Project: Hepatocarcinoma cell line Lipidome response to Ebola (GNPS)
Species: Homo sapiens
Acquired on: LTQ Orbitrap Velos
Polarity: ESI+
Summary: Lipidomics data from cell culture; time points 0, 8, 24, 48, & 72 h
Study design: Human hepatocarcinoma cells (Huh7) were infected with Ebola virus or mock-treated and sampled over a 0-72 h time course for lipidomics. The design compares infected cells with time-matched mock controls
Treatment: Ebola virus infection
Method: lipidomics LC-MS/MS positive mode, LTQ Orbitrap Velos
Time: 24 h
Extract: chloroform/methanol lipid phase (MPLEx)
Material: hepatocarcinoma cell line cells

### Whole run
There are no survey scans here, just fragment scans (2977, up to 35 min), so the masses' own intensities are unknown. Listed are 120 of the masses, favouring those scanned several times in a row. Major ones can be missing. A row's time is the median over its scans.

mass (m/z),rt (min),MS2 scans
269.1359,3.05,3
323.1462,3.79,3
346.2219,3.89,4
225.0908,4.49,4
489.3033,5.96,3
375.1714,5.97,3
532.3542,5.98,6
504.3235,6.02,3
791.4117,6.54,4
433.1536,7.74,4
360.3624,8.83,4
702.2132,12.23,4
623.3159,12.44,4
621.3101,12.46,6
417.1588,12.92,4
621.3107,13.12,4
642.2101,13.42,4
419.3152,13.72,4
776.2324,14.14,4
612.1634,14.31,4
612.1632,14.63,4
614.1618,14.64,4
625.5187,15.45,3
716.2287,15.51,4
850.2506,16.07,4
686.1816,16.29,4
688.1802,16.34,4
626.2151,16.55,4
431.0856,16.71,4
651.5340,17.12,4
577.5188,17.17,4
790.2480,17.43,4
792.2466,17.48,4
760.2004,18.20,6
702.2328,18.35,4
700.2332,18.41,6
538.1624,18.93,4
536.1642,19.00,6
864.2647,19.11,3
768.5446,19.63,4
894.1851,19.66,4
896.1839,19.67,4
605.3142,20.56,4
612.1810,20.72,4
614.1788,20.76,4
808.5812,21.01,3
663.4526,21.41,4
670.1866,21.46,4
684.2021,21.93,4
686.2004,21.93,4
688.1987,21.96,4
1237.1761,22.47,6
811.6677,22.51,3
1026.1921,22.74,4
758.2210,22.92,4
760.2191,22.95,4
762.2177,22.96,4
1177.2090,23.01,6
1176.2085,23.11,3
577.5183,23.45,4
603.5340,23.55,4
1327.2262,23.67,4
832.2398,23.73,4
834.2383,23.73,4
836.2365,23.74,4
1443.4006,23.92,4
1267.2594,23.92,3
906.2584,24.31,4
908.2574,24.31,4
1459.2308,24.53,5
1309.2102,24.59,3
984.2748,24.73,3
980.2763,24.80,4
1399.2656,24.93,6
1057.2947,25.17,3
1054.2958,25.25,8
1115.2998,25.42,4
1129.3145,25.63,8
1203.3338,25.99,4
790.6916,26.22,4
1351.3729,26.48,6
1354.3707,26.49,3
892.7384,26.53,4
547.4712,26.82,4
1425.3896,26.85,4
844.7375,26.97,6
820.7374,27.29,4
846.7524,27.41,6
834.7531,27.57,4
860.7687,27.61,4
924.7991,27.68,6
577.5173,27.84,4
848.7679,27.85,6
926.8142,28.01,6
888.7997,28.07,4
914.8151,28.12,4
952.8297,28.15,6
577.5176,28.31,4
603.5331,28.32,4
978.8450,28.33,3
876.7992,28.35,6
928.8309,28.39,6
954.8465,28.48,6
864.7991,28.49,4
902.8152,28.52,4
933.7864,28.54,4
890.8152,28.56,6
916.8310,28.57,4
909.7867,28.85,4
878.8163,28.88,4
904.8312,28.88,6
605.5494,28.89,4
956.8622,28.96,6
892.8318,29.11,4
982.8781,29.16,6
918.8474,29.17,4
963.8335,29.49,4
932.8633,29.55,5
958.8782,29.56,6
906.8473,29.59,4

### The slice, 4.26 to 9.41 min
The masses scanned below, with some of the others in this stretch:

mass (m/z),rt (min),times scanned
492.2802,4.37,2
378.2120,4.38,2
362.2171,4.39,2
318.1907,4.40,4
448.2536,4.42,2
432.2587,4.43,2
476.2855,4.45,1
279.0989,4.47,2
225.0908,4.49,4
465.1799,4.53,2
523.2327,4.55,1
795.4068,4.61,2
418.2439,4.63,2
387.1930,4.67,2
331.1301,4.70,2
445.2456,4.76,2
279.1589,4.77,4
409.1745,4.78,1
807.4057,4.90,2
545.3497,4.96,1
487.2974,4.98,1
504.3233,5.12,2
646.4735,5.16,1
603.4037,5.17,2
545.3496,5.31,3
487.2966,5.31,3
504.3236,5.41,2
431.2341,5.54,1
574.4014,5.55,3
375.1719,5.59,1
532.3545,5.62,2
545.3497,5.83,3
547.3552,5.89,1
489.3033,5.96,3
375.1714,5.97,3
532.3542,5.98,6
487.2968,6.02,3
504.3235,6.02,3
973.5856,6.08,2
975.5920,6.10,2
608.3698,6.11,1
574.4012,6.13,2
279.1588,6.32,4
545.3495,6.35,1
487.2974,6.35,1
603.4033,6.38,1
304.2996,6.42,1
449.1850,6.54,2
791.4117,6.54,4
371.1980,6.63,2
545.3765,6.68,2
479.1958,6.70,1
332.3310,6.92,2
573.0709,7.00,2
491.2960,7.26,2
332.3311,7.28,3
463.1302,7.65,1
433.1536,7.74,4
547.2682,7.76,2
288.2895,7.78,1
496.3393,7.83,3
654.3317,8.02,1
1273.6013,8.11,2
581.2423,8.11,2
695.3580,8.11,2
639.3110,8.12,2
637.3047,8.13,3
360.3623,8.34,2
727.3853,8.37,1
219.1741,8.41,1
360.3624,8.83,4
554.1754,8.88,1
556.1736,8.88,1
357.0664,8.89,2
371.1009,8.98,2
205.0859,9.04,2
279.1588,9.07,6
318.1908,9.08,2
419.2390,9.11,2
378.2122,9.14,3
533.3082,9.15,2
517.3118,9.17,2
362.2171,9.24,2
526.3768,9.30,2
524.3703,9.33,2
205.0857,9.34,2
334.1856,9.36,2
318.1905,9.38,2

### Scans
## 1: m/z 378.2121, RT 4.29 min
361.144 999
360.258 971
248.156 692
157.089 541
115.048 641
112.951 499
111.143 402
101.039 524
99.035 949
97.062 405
No confident match or formula.

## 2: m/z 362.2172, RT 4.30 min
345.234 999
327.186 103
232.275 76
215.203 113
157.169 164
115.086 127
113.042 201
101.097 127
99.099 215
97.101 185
Ion formula C17H32NO7+; adduct and structure open. A better scan would help confirm this. Some main peaks are unassigned, so the spectrum may be mixed.

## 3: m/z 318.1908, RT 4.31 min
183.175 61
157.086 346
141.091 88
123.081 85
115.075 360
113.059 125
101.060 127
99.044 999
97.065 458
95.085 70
Ion C15H28NO6+, likely [M+NH4]+ of C15H24O6; structure open.
Ranked candidates for C15H24O6 [M+NH4]+:
  CC=COC1C(C2COC(C)(C)O2)OC2OC(C)(C)OC21 (0.11)
  none of these (0.89)
Peak formulas, by exact mass:
  95.085 C7H11+
  97.065 C6H9O+
  99.044 C5H7O2+
  101.060 C5H9O2+
  113.059 C6H9O2+
  115.075 C6H11O2+
  123.081 C8H11O+
  141.091 C8H13O2+
  157.086 C8H13O3+
  183.175 C12H23O+

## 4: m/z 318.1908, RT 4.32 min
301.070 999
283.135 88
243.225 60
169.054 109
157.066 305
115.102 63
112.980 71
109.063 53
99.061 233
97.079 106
Ion formula C15H28NO6+; adduct and structure open. A better scan would help confirm this. Some main peaks are unassigned, so the spectrum may be mixed.

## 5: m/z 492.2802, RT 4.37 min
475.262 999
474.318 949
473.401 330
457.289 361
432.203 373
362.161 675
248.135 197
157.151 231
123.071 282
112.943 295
Ion formula C23H42NO10+; adduct and structure open. A better scan would help confirm this. Some main peaks are unassigned, so the spectrum may be mixed.

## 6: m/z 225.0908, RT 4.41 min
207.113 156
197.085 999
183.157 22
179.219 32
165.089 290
Ion formula C15H13O2+; adduct and structure open. A better scan would help confirm this. Some main peaks are unassigned, so the spectrum may be mixed.

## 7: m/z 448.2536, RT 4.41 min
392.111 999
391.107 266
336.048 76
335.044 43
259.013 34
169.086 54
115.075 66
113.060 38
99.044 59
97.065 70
Low-mass fragments fit 115.075 C6H11O2+, 99.044 C5H7O2+, 97.065 C6H9O+.

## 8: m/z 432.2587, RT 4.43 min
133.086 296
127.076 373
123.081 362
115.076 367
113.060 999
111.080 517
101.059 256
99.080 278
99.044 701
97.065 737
Ranked ion formulas (unconfirmed): C21H38NO8+ 0.83. If right, neutral C21H34O8, [M+NH4]+. Assuming C21H38NO8+: fragment formulas: 133.086 C6H13O3+, 127.076 C7H11O2+, 123.081 C8H11O+, 115.076 C6H11O2+, 113.060 C6H9O2+, 111.080 C7H11O+, 101.059 C5H9O2+, 99.080 C6H11O+, 99.044 C5H7O2+, 97.065 C6H9O+.

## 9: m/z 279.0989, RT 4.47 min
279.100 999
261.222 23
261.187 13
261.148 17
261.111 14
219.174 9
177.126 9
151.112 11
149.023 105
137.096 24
Ranked ion formulas (unconfirmed): C11H20O6P+ 0.26. Low-mass fragments fit 151.112 C10H15O+, 137.096 C9H13O+.

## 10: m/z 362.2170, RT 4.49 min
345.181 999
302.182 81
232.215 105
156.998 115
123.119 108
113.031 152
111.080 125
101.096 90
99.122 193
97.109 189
Ion formula C17H32NO7+; adduct and structure open. A better scan would help confirm this.

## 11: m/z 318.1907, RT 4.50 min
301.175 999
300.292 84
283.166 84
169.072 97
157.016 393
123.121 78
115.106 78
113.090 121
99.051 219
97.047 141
Ion formula C15H28NO6+; adduct and structure open. A better scan would help confirm this. Some main peaks are unassigned, so the spectrum may be mixed.

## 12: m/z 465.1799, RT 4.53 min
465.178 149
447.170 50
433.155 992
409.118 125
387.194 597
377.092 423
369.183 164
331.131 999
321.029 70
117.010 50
Ranked ion formulas (unconfirmed): C20H35O8P2+ 0.71. If right, neutral C20H34O8P2, [M+H]+. Assuming C20H35O8P2+: fragment formulas: 447.170 C20H33O7P2+, 433.155 C19H31O7P2+, 409.118 C16H27O8P2+, 377.092 C15H23O7P2+, 369.183 C19H30O5P+, 321.029 C11H15O7P2+. Mass differences fit CH4O to 433.155, C4H8 to 409.118.

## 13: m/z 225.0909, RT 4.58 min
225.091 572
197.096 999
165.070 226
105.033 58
Tentatively methyl 2-hydroxy-2,2-diphenylacetate, COC(=O)C(O)(c1ccccc1)c1ccccc1 (C15H14O3, [M+H-H2O]+).
Ranked candidates for C15H14O3 [M+H-H2O]+:
  methyl 2-hydroxy-2,2-diphenylacetate, COC(=O)C(O)(c1ccccc1)c1ccccc1 (0.69)
  none of these (0.31)
Peak formulas, by exact mass:
  105.033 C7H5O+
  165.070 C13H9+ (loss of C2H4O2)
  197.096 C14H13O+ (loss of CO)
  225.091 C15H13O2+ (precursor)

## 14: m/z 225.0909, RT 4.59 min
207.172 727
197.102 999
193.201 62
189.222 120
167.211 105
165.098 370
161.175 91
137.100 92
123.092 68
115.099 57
Ion formula C15H13O2+; adduct and structure open. A better scan would help confirm this. Some main peaks are unassigned, so the spectrum may be mixed.

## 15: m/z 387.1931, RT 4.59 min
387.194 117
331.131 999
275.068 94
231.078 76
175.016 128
Ranked ion formulas (unconfirmed): C19H32O6P+ 0.20. Mass differences fit C4H8 to 331.131.

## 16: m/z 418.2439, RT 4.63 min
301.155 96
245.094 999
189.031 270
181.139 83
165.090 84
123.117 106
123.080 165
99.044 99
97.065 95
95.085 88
Best ion formula, uncertain: C20H36NO8+. A better scan would help confirm this. Some main peaks are unassigned, so the spectrum may be mixed.

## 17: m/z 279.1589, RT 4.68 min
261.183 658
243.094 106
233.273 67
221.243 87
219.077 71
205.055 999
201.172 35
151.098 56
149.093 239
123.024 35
Ion formula C16H23O4+; adduct and structure open. A better scan would help confirm this. Some main peaks are unassigned, so the spectrum may be mixed.

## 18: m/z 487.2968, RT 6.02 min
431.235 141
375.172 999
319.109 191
Tentatively CC(C)(C)c1cc2c(c(C(C)(C)C)c1)OP(=O)(O)Oc1c(cc(C(C)(C)C)cc1C(C)(C)C)C2 (C29H43O4P, [M+H]+). Class: Organic phosphoric acids and derivatives.
Ranked candidates for C29H43O4P [M+H]+:
  CC(C)(C)c1cc2c(c(C(C)(C)C)c1)OP(=O)(O)Oc1c(cc(C(C)(C)C)cc1C(C)(C)C)C2 (0.54)
  CC(C)(C)c1ccc2c(C(C)(C)C)c1Cc1c(C(C)(C)C)ccc(c1C(C)(C)C)OP(=O)(O)O2 (0.04)
  COP1(=O)Oc2c(cc(C(C)(C)C)cc2C(C)(C)C)-c2cc(C(C)(C)C)cc(C(C)(C)C)c2O1 (0.04)
  CC(C)(C)c1cc2c(c(C(C)(C)C)c1)Cc1c(cc(C(C)(C)C)cc1C(C)(C)C)OP(=O)(O)O2 (0.04)
  none of these (0.34)
Peak formulas, by exact mass:
  319.109 C17H20O4P+
  375.172 C21H28O4P+
  431.235 C25H36O4P+ (loss of C4H8)

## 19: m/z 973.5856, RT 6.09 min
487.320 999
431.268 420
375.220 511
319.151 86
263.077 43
Elutes with scan 18, and the two masses fit one molecule, C29H43O4P, as [M+H]+ there and [2M+H]+ here. So this ion is probably C58H87O8P2+.
Peak formulas, by exact mass:
  375.220 C19H37O3P2+
  431.268 C19H45O6P2+

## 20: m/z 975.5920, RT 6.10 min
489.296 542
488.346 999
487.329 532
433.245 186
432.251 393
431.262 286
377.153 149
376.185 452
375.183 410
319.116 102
Best ion formula, uncertain: C58H87O8P2+. The selected precursor is its M+2 isotope peak.

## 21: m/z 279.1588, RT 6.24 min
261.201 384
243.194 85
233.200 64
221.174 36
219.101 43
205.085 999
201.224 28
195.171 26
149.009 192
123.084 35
Ion formula C16H23O4+; adduct and structure open. A better scan would help confirm this.

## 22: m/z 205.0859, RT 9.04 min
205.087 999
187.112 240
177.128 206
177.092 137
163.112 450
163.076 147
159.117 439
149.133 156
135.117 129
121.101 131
Best ion formula, uncertain: C12H13O3+. A better scan would help confirm this.

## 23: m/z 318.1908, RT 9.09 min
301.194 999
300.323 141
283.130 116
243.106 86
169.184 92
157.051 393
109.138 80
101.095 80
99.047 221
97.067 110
Ion formula C15H28NO6+; adduct and structure open. A better scan would help confirm this. Some main peaks are unassigned, so the spectrum may be mixed.

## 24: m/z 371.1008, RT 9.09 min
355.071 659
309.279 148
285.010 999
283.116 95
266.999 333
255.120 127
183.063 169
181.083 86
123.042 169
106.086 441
Reads as siloxane background ion. A better scan would help confirm this.

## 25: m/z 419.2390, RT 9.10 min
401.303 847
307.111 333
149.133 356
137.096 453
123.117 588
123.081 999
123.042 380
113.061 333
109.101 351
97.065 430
Best ion formula, uncertain: C22H36NaO6+. A better scan would help confirm this.
Peak formulas, by exact mass:
  97.065 C6H9O+
  109.101 C8H13+
  113.061 C6H9O2+
  123.042 C5H8NaO2+
  123.081 C8H11O+
  123.117 C9H15+
  137.096 C9H13O+
  149.133 C11H17+

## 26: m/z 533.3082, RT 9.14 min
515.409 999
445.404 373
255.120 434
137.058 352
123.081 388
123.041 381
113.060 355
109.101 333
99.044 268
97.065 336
Best ion formula, uncertain: C30H45O8+. A better scan would help confirm this.

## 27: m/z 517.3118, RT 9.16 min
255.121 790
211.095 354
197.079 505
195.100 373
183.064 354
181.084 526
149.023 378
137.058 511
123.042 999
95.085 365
Low-mass fragments fit 95.085 C7H11+.

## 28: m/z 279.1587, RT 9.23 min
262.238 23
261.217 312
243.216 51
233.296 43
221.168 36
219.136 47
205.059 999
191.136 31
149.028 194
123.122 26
Ion formula C16H23O4+; adduct and structure open. A better scan would help confirm this. Some main peaks are unassigned, so the spectrum may be mixed.

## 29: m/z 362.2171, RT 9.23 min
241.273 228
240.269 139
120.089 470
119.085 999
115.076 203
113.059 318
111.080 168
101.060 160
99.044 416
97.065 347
Best ion formula, uncertain: C17H32NO7+. This spectrum alone may not be enough to confirm it.
Peak formulas, by exact mass:
  97.065 C6H9O+
  99.044 C5H7O2+
  101.060 C5H9O2+
  111.080 C7H11O+
  113.059 C6H9O2+
  115.076 C6H11O2+
  119.085 C9H11+

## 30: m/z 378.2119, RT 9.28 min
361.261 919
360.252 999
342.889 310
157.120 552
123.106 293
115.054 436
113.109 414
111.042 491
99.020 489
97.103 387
Low-mass fragments fit 115.054 C9H7+.

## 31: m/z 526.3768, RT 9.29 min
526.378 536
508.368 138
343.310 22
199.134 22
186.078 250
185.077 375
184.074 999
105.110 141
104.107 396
Ion formula C26H55NO7P+; adduct and structure open. Class: Glycerophospholipids. The selected precursor is its M+2 isotope peak.

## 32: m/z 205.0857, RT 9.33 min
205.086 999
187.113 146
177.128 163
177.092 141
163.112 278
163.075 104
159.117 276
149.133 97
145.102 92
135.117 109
Best ion formula, uncertain: C12H13O3+. Possibly formed in the source.

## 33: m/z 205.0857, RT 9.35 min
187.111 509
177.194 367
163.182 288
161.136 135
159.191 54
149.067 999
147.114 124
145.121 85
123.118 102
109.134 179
Best ion formula, uncertain: C12H13O3+. Possibly formed in the source. Some main peaks are unassigned, so the spectrum may be mixed.

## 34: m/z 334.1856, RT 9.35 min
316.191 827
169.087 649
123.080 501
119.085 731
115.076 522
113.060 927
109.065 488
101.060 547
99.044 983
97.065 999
Best ion formula, uncertain: C15H28NO7+. This spectrum alone may not be enough to confirm it.
Peak formulas, by exact mass:
  97.065 C6H9O+
  99.044 C5H7O2+
  101.060 C5H9O2+
  109.065 C7H9O+
  113.060 C6H9O2+
  115.076 C6H11O2+
  119.085 C9H11+
  123.080 C8H11O+
  169.087 C9H13O3+

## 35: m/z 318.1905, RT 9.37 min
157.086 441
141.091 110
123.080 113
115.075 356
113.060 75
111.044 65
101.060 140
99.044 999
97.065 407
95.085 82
Ion C15H28NO6+, likely [M+NH4]+ of C15H24O6; structure open.
Ranked candidates for C15H24O6 [M+NH4]+:
  CC=COC1C(C2COC(C)(C)O2)OC2OC(C)(C)OC21 (0.11)
  none of these (0.89)
Peak formulas, by exact mass:
  95.085 C7H11+
  97.065 C6H9O+
  99.044 C5H7O2+
  101.060 C5H9O2+
  111.044 C6H7O2+
  113.060 C6H9O2+
  115.075 C6H11O2+
  123.080 C8H11O+
  141.091 C8H13O2+
  157.086 C8H13O3+

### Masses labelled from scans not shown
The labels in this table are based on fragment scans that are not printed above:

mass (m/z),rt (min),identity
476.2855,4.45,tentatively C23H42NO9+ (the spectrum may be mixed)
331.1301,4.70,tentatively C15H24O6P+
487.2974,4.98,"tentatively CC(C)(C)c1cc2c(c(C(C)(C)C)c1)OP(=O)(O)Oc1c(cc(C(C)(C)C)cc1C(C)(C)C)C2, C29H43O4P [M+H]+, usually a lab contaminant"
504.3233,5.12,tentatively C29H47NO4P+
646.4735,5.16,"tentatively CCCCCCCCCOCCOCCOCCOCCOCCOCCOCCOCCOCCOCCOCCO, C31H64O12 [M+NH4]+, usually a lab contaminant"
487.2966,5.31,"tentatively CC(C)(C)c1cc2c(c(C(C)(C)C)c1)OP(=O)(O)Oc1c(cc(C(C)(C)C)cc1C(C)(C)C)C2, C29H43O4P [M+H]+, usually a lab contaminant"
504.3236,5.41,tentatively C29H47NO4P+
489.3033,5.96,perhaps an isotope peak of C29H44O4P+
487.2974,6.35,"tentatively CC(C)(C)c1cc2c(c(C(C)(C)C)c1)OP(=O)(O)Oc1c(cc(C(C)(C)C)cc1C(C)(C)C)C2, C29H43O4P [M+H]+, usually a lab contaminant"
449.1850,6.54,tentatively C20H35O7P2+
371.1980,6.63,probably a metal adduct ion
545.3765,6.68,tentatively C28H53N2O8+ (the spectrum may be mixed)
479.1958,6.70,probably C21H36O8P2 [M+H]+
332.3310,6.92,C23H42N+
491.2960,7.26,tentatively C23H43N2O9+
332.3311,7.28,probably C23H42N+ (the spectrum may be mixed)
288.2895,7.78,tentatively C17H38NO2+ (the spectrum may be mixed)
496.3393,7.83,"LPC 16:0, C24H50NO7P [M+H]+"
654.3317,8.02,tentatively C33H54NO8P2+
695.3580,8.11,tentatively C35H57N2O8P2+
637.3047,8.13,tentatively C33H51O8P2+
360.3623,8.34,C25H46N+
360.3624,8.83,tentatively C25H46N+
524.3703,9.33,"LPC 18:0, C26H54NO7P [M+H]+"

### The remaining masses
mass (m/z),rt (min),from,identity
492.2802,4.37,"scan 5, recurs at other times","probably C23H42NO10+ (the spectrum may be mixed) (perhaps background, or a peak's tail)"
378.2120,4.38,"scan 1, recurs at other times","not assigned (perhaps background, or a peak's tail)"
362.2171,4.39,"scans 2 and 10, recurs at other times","probably C17H32NO7+ (the spectrum may be mixed) (perhaps background, or a peak's tail)"
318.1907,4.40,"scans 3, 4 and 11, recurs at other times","probably C15H24O6 [M+NH4]+ (perhaps background, or a peak's tail)"
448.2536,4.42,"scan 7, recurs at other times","not assigned (perhaps background, or a peak's tail)"
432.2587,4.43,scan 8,not assigned
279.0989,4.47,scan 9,not assigned
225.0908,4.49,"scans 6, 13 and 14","tentatively methyl 2-hydroxy-2,2-diphenylacetate, C15H14O3 [M+H-H2O]+"
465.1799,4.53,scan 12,not assigned
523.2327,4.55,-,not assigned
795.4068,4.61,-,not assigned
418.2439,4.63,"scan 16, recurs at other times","tentatively C20H36NO8+ (the spectrum may be mixed) (perhaps background, or a peak's tail)"
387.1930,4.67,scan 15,not assigned
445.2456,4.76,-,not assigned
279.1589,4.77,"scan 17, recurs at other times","probably C16H23O4+ (the spectrum may be mixed) (perhaps background, or a peak's tail)"
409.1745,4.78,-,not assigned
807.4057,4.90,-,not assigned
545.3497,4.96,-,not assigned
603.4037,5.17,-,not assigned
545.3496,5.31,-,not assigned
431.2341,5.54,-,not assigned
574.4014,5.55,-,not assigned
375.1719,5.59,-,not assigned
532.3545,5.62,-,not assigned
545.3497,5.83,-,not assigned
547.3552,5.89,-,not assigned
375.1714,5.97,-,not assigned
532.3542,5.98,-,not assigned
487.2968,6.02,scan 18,"tentatively CC(C)(C)c1cc2c(c(C(C)(C)C)c1)OP(=O)(O)Oc1c(cc(C(C)(C)C)cc1C(C)(C)C)C2, C29H43O4P [M+H]+, usually a lab contaminant"
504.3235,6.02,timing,"probably [M+NH4]+ of the molecule that gives 487.2968 (C29H43O4P), usually a lab contaminant"
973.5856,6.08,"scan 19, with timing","probably [2M+H]+ of the molecule that gives 487.2968 (C29H43O4P), usually a lab contaminant"
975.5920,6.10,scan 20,perhaps an isotope peak of C58H87O8P2+
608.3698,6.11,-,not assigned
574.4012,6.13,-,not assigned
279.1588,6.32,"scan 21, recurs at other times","probably C16H23O4+ (perhaps background, or a peak's tail)"
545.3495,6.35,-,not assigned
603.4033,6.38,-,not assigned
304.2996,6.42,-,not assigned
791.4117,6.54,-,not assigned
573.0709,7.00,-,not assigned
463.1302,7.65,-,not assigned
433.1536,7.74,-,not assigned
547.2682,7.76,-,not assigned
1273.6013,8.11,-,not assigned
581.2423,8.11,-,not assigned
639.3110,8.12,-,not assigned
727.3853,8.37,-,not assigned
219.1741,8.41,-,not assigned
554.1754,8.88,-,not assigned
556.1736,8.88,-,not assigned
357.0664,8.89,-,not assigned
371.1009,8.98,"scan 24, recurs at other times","probably a siloxane background ion (perhaps background, or a peak's tail)"
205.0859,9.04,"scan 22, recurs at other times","tentatively C12H13O3+ (perhaps background, or a peak's tail)"
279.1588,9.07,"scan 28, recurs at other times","probably C16H23O4+ (the spectrum may be mixed) (perhaps background, or a peak's tail)"
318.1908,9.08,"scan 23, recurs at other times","probably C15H28NO6+ (the spectrum may be mixed) (perhaps background, or a peak's tail)"
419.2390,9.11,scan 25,tentatively C22H36NaO6+
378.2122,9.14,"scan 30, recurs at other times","not assigned (perhaps background, or a peak's tail)"
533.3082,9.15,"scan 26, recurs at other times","tentatively C30H45O8+ (perhaps background, or a peak's tail)"
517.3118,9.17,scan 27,not assigned
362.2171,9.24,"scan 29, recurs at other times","tentatively C17H32NO7+ (perhaps background, or a peak's tail)"
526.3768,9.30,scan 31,perhaps an isotope peak of C26H55NO7P+
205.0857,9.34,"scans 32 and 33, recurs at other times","tentatively C12H13O3+ (perhaps background, or a peak's tail)"
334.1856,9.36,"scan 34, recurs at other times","tentatively C15H28NO7+ (perhaps background, or a peak's tail)"
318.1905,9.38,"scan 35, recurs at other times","probably C15H24O6 [M+NH4]+ (perhaps background, or a peak's tail)"

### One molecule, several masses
- At 6.02 min, 3 masses probably come from one molecule, tentatively CC(C)(C)c1cc2c(c(C(C)(C)C)c1)OP(=O)(O)Oc1c(cc(C(C)(C)C)cc1C(C)(C)C)C2 (C29H43O4P), usually a lab contaminant: 487.2968 [M+H]+, 504.3235 [M+NH4]+ and 973.5856 [2M+H]+.